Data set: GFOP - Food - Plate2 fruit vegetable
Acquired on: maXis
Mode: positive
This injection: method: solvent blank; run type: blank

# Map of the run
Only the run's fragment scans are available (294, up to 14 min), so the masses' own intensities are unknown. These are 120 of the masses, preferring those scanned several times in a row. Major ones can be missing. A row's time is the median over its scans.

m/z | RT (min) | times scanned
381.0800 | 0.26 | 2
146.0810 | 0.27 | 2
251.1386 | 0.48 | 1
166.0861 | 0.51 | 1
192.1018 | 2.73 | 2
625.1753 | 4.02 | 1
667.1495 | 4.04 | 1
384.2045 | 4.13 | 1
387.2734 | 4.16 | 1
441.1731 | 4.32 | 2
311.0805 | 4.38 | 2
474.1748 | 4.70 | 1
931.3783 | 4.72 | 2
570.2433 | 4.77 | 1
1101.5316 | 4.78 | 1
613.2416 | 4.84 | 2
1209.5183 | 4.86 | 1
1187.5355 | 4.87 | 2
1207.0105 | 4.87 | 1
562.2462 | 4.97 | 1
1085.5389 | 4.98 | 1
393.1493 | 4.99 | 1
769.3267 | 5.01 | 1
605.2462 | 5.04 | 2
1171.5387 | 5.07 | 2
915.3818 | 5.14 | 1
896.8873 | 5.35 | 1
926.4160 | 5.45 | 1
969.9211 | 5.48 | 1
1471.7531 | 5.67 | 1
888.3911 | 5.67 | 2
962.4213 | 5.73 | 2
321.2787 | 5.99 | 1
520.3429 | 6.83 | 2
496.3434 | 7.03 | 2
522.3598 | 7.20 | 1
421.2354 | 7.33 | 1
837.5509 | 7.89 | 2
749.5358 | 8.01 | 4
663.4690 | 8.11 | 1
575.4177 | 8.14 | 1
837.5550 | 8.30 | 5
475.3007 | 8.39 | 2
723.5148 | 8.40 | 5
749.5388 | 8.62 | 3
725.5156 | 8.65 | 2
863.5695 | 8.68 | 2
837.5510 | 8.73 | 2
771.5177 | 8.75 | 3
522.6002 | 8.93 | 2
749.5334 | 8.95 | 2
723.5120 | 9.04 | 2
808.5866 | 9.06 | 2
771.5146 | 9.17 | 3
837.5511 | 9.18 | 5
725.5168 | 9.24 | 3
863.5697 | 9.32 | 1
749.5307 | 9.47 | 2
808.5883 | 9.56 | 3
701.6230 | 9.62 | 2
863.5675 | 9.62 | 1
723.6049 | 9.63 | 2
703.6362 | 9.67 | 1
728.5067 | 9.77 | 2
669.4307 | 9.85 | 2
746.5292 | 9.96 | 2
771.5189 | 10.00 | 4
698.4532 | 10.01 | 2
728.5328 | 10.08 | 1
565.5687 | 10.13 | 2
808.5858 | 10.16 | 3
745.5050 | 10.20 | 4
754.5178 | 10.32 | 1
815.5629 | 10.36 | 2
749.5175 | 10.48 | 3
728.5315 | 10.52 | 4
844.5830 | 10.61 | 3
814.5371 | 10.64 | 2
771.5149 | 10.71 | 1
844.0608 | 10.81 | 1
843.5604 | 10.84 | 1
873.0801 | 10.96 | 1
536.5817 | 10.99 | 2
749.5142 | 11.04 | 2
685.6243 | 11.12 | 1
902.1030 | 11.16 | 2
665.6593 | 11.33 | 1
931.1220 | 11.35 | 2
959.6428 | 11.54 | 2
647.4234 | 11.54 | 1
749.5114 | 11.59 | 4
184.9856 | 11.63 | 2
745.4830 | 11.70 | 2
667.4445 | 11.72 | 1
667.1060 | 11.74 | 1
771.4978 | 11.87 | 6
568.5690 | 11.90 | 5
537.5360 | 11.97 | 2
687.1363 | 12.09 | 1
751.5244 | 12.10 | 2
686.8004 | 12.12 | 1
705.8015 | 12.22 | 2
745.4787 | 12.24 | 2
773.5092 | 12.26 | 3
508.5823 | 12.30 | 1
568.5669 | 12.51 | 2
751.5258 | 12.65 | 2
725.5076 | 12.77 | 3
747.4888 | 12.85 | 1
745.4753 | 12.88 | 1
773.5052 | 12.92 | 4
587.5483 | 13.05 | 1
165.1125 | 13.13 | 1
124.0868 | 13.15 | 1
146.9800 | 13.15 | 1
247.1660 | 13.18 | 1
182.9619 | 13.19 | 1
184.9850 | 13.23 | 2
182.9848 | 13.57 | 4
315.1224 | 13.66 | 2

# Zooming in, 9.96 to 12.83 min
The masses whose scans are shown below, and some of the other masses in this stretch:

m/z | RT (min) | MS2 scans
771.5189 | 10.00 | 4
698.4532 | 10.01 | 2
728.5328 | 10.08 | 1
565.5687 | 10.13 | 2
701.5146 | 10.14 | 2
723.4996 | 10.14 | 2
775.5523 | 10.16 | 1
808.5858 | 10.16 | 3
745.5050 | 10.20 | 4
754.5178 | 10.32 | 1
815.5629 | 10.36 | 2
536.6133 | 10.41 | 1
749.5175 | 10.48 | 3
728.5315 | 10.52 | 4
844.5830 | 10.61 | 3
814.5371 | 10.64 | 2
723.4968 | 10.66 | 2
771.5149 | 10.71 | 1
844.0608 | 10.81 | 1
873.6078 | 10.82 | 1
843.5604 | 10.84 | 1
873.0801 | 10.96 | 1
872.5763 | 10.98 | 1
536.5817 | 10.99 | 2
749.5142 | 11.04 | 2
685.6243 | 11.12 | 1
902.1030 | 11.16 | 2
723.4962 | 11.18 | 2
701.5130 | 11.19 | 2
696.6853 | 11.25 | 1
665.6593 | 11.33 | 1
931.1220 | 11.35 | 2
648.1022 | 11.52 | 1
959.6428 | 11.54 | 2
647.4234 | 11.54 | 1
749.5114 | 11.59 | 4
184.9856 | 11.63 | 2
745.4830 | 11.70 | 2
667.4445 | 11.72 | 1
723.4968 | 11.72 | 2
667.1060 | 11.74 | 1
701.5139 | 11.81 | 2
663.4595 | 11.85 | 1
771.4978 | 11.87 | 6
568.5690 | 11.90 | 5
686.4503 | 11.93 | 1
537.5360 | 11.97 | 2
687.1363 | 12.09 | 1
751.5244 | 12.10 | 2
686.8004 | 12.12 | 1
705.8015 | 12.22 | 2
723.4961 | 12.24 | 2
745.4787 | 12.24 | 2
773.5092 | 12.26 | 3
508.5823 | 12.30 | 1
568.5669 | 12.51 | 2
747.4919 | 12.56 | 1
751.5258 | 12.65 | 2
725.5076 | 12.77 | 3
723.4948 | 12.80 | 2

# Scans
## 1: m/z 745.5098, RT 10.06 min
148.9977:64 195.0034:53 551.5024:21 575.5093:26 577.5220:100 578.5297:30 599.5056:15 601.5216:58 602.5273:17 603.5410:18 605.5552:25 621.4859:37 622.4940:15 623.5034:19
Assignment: No formula scored well. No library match.

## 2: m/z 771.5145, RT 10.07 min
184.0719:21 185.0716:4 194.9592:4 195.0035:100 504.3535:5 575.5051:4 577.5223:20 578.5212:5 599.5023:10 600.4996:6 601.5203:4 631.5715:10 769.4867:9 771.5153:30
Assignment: Fragment formulas: 577.5223 C37H69O4+, 195.0035 C3H9NaO6P+. Ion formula probably C40H77NaO10P+.

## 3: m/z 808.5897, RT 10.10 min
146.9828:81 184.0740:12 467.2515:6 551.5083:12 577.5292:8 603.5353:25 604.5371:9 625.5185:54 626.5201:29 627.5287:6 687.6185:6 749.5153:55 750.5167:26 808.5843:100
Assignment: Losses from the precursor: C3H9N to 749.5153. Fragment formulas: 467.2515 C23H41NaO6P+, 146.9828 C2H5NaO4P+. The ion is C44H84NNaO8P+.

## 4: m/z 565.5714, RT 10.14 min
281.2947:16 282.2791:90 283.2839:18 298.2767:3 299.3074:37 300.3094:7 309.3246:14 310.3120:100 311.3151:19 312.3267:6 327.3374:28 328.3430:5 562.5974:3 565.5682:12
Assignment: Fragment formulas: 310.3120 C20H40NO+, 299.3074 C18H39N2O+, 282.2791 C18H36NO+. Tentatively N-[2-(hexadecanoylamino)ethyl]octadecanamide, CCCCCCCCCCCCCCCCCC(=O)NCCNC(=O)CCCCCCCCCCCCCCC or a related isomer (C36H72N2O2, [M+H]+).
Possible structures for C36H72N2O2 [M+H]+ (probability):
- N-[2-(hexadecanoylamino)ethyl]octadecanamide, CCCCCCCCCCCCCCCCCC(=O)NCCNC(=O)CCCCCCCCCCCCCCC 0.43
- none of these 0.57

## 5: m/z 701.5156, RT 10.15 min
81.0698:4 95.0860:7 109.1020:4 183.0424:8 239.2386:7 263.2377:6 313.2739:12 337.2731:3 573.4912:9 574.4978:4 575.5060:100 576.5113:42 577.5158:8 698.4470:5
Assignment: Assigned product ions: 575.5060 C37H67O4+, 573.4912 C37H65O4+, 313.2739 C19H37O3+. Tentatively 1-palmitoyl-2-linoleoyl-glycero-3-phosphoethanol, CCCCCC=CCC=CCCCCCCCC(=O)OC(COC(=O)CCCCCCCCCCCCCCC)COP(=O)(O)OCC or a related isomer (C39H73O8P, [M+H]+). Class: Glycerophospholipids.

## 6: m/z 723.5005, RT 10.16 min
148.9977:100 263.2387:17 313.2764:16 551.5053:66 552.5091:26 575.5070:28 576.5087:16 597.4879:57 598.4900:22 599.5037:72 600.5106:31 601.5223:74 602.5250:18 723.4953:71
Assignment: Likely formula C41H71O8P ([M+H]+, ion C41H72O8P+). This scan alone may not settle the call.

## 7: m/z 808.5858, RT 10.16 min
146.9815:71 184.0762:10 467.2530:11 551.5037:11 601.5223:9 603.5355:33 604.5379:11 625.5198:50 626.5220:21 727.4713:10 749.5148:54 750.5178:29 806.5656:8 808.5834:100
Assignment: Losses from the precursor: C3H9N to 749.5148. Fragments: 467.2530 C23H41NaO6P+, 184.0762 C12H10NO+, 146.9815 C2H5NaO4P+. The ion is C44H84NNaO8P+.

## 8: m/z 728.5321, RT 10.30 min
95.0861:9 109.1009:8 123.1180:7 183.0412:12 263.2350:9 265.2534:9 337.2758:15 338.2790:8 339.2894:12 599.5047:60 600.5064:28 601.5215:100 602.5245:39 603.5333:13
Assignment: By mass alone: 109.1009 C8H13+, 95.0861 C7H11+. No formula scored well. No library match.

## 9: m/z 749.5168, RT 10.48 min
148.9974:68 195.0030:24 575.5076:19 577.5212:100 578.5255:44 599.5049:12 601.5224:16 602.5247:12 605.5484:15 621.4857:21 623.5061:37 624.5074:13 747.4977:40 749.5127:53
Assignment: No formula scored well. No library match.

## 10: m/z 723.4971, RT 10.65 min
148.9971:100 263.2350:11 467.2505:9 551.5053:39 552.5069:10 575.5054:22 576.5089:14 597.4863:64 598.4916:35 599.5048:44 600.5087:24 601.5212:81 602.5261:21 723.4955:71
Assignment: Ion formula probably C41H72O8P+. Another ion of the same compound would help confirm this.

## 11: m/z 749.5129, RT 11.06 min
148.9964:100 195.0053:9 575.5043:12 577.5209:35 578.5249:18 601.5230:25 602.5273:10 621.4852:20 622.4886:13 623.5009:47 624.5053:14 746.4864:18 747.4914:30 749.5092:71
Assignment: Fragments: 601.5230 C39H69O4+, 577.5209 C37H69O4+. Ion formula probably C41H75NaO8P+.

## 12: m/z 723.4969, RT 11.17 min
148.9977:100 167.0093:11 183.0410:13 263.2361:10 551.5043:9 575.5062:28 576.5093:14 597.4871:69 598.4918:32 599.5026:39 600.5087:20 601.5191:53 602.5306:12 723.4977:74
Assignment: Likely formula C41H71O8P ([M+H]+, ion C41H72O8P+). This scan alone may not settle the call.
Possible structures for C41H71O8P [M+H]+ (probability):
- CCC=CCC=CCC=CCCCCCCCC(=O)OC(COC(=O)CCCCCCCC=CCC=CCCCCC)COP(=O)(O)OCC 0.38
- none of these 0.62

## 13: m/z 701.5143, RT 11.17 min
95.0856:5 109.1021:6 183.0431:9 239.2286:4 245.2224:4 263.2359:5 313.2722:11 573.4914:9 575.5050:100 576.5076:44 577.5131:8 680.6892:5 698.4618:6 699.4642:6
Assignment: Fragment formulas: 575.5050 C37H67O4+, 313.2722 C19H37O3+, 183.0431 C12H7O2+. Tentatively 1-palmitoyl-2-linoleoyl-glycero-3-phosphoethanol, CCCCCC=CCC=CCCCCCCCC(=O)OC(COC(=O)CCCCCCCCCCCCCCC)COP(=O)(O)OCC or a related isomer (C39H73O8P, [M+H]+).

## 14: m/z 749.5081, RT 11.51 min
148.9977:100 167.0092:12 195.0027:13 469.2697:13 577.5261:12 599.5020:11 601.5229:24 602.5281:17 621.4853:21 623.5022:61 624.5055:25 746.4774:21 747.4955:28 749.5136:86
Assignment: Fragments: 601.5229 C39H69O4+, 148.9977 C2H7NaO4P+. Likely formula C41H75O8P ([M+Na]+, ion C41H75NaO8P+).

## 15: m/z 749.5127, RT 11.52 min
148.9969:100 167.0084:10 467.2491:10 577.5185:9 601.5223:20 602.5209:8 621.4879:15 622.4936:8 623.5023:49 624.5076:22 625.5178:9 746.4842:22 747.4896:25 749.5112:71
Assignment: Assigned ions: 601.5223 C39H69O4+, 167.0084 C2H9NaO5P+, 148.9969 C2H7NaO4P+. Likely formula C41H75O8P ([M+Na]+, ion C41H75NaO8P+).

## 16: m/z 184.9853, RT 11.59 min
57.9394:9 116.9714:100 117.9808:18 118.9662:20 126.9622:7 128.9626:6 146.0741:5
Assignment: Reads as inorganic or metal-containing ion.

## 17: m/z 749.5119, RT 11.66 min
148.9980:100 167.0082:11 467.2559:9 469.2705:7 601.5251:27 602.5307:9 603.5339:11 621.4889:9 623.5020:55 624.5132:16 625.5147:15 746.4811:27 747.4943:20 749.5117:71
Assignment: Peaks explained: 625.5147 C39H70NaO4+, 148.9980 C2H7NaO4P+. Likely formula C41H75O8P ([M+Na]+, ion C41H75NaO8P+).

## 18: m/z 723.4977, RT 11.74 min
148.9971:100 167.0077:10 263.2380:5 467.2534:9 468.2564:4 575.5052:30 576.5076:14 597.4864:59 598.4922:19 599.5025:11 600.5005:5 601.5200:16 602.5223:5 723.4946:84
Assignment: Assigned ions: 601.5200 C37H70NaO4+, 599.5025 C37H68NaO4+, 575.5052 C37H67O4+, 148.9971 C2H7NaO4P+. Tentatively CCCCCC=CCC=CCCCCCCCC(=O)OCC(COP(=O)(O)OCC)OC(=O)CCCCCCCCCCCCCCC or a related isomer (C39H73O8P, [M+Na]+).

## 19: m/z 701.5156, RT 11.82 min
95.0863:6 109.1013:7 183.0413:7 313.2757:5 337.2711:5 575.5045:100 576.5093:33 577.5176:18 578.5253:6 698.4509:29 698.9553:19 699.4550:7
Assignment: Peaks explained: 577.5176 C37H69O4+, 575.5045 C37H67O4+, 183.0413 C5H12O5P+. Likely formula C39H73O8P ([M+H]+, ion C39H74O8P+). Class: Glycerophospholipids.

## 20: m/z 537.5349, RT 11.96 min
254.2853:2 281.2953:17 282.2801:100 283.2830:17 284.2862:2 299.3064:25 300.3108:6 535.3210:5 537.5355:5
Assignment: Fragment formulas: 299.3064 C18H39N2O+, 282.2801 C18H36NO+, 281.2953 C18H37N2+. Tentatively N-[2-(hexadecanoylamino)ethyl]hexadecanamide, CCCCCCCCCCCCCCCC(=O)NCCNC(=O)CCCCCCCCCCCCCCC or a related isomer (C34H68N2O2, [M+H]+).

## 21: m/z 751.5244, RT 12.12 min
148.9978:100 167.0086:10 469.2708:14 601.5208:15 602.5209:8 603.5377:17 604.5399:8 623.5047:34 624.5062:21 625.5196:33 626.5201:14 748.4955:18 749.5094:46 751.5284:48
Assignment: Fragments: 603.5377 C39H71O4+, 601.5208 C39H69O4+, 167.0086 C2H9NaO5P+, 148.9978 C2H7NaO4P+. Likely formula C41H77O8P ([M+Na]+, ion C41H77NaO8P+).

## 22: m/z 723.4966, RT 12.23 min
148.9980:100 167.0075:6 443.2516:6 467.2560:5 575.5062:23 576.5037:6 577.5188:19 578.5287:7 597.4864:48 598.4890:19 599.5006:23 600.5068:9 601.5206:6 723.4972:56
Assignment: Tentatively CCCCCC=CCC=CCCCCCCCC(=O)OCC(COP(=O)(O)OCC)OC(=O)CCCCCCCCCCCCCCC or a related isomer (C39H73O8P, [M+Na]+). Class: Glycerophospholipids.

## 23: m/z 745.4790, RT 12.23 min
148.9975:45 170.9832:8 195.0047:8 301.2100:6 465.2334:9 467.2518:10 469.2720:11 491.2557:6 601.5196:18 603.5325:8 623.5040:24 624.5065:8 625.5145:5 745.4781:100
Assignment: Likely formula C41H71O8P ([M+Na]+, ion C41H71NaO8P+). Class: Glycerophospholipids. This scan alone may not settle the call.

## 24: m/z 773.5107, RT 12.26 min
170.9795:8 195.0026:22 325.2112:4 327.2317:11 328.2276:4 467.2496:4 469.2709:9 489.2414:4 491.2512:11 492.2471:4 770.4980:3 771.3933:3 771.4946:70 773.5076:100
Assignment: Ion formula probably C43H75NaO8P+. Another ion of the same compound would help confirm this.

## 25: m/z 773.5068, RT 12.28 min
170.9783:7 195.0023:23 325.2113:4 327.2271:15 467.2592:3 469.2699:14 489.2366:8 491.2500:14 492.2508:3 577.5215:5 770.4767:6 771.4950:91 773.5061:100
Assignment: Ion formula probably C43H75NaO8P+. Another ion of the same compound would help confirm this.

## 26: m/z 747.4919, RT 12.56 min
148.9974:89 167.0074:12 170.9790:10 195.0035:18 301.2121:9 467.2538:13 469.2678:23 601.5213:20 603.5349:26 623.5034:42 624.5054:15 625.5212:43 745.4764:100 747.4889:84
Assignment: The ion is C41H73NaO8P+. This scan alone may not settle the call.

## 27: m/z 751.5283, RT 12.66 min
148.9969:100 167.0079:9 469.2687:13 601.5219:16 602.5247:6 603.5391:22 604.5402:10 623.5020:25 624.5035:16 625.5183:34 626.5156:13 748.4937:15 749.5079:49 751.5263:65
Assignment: Assigned ions: 601.5219 C39H69O4+, 469.2687 C23H43NaO6P+, 167.0079 C2H9NaO5P+, 148.9969 C2H7NaO4P+. Likely formula C41H77O8P ([M+Na]+, ion C41H77NaO8P+).

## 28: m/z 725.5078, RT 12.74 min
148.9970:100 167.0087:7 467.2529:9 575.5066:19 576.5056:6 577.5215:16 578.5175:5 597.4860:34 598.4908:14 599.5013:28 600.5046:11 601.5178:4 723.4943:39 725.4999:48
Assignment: Assigned product ions: 599.5013 C37H68NaO4+, 577.5215 C37H69O4+, 575.5066 C37H67O4+, 148.9970 C2H7NaO4P+. Likely formula C39H75O8P ([M+Na]+, ion C39H75NaO8P+).

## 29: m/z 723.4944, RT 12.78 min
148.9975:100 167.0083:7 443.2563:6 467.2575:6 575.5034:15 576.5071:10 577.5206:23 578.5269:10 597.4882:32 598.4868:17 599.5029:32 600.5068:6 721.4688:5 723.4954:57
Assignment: Assigned ions: 599.5029 C37H68NaO4+, 577.5206 C37H69O4+, 443.2563 C23H40O6P+, 167.0083 C2H9NaO5P+, 148.9975 C2H7NaO4P+. Tentatively CCCCCC=CCC=CCCCCCCCC(=O)OCC(COP(=O)(O)OCC)OC(=O)CCCCCCCCCCCCCCC or a related isomer (C39H73O8P, [M+Na]+).

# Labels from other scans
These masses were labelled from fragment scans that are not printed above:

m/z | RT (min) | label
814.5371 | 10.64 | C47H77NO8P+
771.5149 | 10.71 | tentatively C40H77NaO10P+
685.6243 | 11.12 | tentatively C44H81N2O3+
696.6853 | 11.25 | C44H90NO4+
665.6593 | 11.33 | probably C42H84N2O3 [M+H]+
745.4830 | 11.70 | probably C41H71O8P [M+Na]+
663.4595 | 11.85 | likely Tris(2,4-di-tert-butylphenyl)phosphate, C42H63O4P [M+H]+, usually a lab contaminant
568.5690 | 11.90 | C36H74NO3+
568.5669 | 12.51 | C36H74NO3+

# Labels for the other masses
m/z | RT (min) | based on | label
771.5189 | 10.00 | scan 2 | tentatively C40H77NaO10P+
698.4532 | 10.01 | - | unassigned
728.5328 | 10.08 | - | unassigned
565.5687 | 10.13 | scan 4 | tentatively N-[2-(hexadecanoylamino)ethyl]octadecanamide or an isomer, C36H72N2O2 [M+H]+, usually a lab contaminant
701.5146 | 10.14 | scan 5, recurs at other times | tentatively 1-palmitoyl-2-linoleoyl-glycero-3-phosphoethanol or an isomer, C39H73O8P [M+H]+ (perhaps background, or a peak's tail)
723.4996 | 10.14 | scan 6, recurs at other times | probably C41H71O8P [M+H]+ (perhaps background, or a peak's tail)
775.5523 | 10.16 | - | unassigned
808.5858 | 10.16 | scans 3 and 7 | C44H84NNaO8P+
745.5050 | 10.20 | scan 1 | unassigned
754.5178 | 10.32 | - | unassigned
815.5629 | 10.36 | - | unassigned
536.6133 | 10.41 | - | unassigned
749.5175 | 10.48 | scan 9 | unassigned
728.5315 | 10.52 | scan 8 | unassigned
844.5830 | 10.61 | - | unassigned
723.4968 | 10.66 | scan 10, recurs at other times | tentatively C41H72O8P+ (perhaps background, or a peak's tail)
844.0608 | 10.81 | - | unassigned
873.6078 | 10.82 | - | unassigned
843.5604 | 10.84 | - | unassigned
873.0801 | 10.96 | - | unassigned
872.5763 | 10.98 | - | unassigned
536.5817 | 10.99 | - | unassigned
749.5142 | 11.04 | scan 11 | tentatively C41H75NaO8P+
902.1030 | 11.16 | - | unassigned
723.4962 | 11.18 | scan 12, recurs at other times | probably C41H71O8P [M+H]+ (perhaps background, or a peak's tail)
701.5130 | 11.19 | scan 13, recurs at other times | tentatively 1-palmitoyl-2-linoleoyl-glycero-3-phosphoethanol or an isomer, C39H73O8P [M+H]+ (perhaps background, or a peak's tail)
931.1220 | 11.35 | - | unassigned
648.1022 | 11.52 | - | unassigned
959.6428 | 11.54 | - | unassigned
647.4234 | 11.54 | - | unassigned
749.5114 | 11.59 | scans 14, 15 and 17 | probably C41H75O8P [M+Na]+
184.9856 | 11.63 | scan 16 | probably an inorganic or metal-containing ion
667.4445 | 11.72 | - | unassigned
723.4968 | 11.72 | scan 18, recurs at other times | tentatively CCCCCC=CCC=CCCCCCCCC(=O)OCC(COP(=O)(O)OCC)OC(=O)CCCCCCCCCCCCCCC or an isomer, C39H73O8P [M+Na]+ (perhaps background, or a peak's tail)
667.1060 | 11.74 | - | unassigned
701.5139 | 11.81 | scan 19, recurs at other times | probably C39H73O8P [M+H]+ (perhaps background, or a peak's tail)
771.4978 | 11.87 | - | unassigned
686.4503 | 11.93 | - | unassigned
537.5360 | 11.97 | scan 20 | tentatively N-[2-(hexadecanoylamino)ethyl]hexadecanamide or an isomer, C34H68N2O2 [M+H]+, usually a lab contaminant
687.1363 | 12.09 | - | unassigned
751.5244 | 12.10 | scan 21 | probably C41H77O8P [M+Na]+
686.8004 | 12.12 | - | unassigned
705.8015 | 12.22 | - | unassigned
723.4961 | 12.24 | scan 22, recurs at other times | tentatively CCCCCC=CCC=CCCCCCCCC(=O)OCC(COP(=O)(O)OCC)OC(=O)CCCCCCCCCCCCCCC or an isomer, C39H73O8P [M+Na]+ (perhaps background, or a peak's tail)
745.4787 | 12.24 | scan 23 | probably C41H71O8P [M+Na]+
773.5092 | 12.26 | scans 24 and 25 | tentatively C43H75NaO8P+
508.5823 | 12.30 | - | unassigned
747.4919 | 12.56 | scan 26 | probably C41H73NaO8P+
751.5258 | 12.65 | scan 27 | probably C41H77O8P [M+Na]+
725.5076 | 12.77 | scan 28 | probably C39H75O8P [M+Na]+
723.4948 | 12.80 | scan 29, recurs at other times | tentatively CCCCCC=CCC=CCCCCCCCC(=O)OCC(COP(=O)(O)OCC)OC(=O)CCCCCCCCCCCCCCC or an isomer, C39H73O8P [M+Na]+ (perhaps background, or a peak's tail)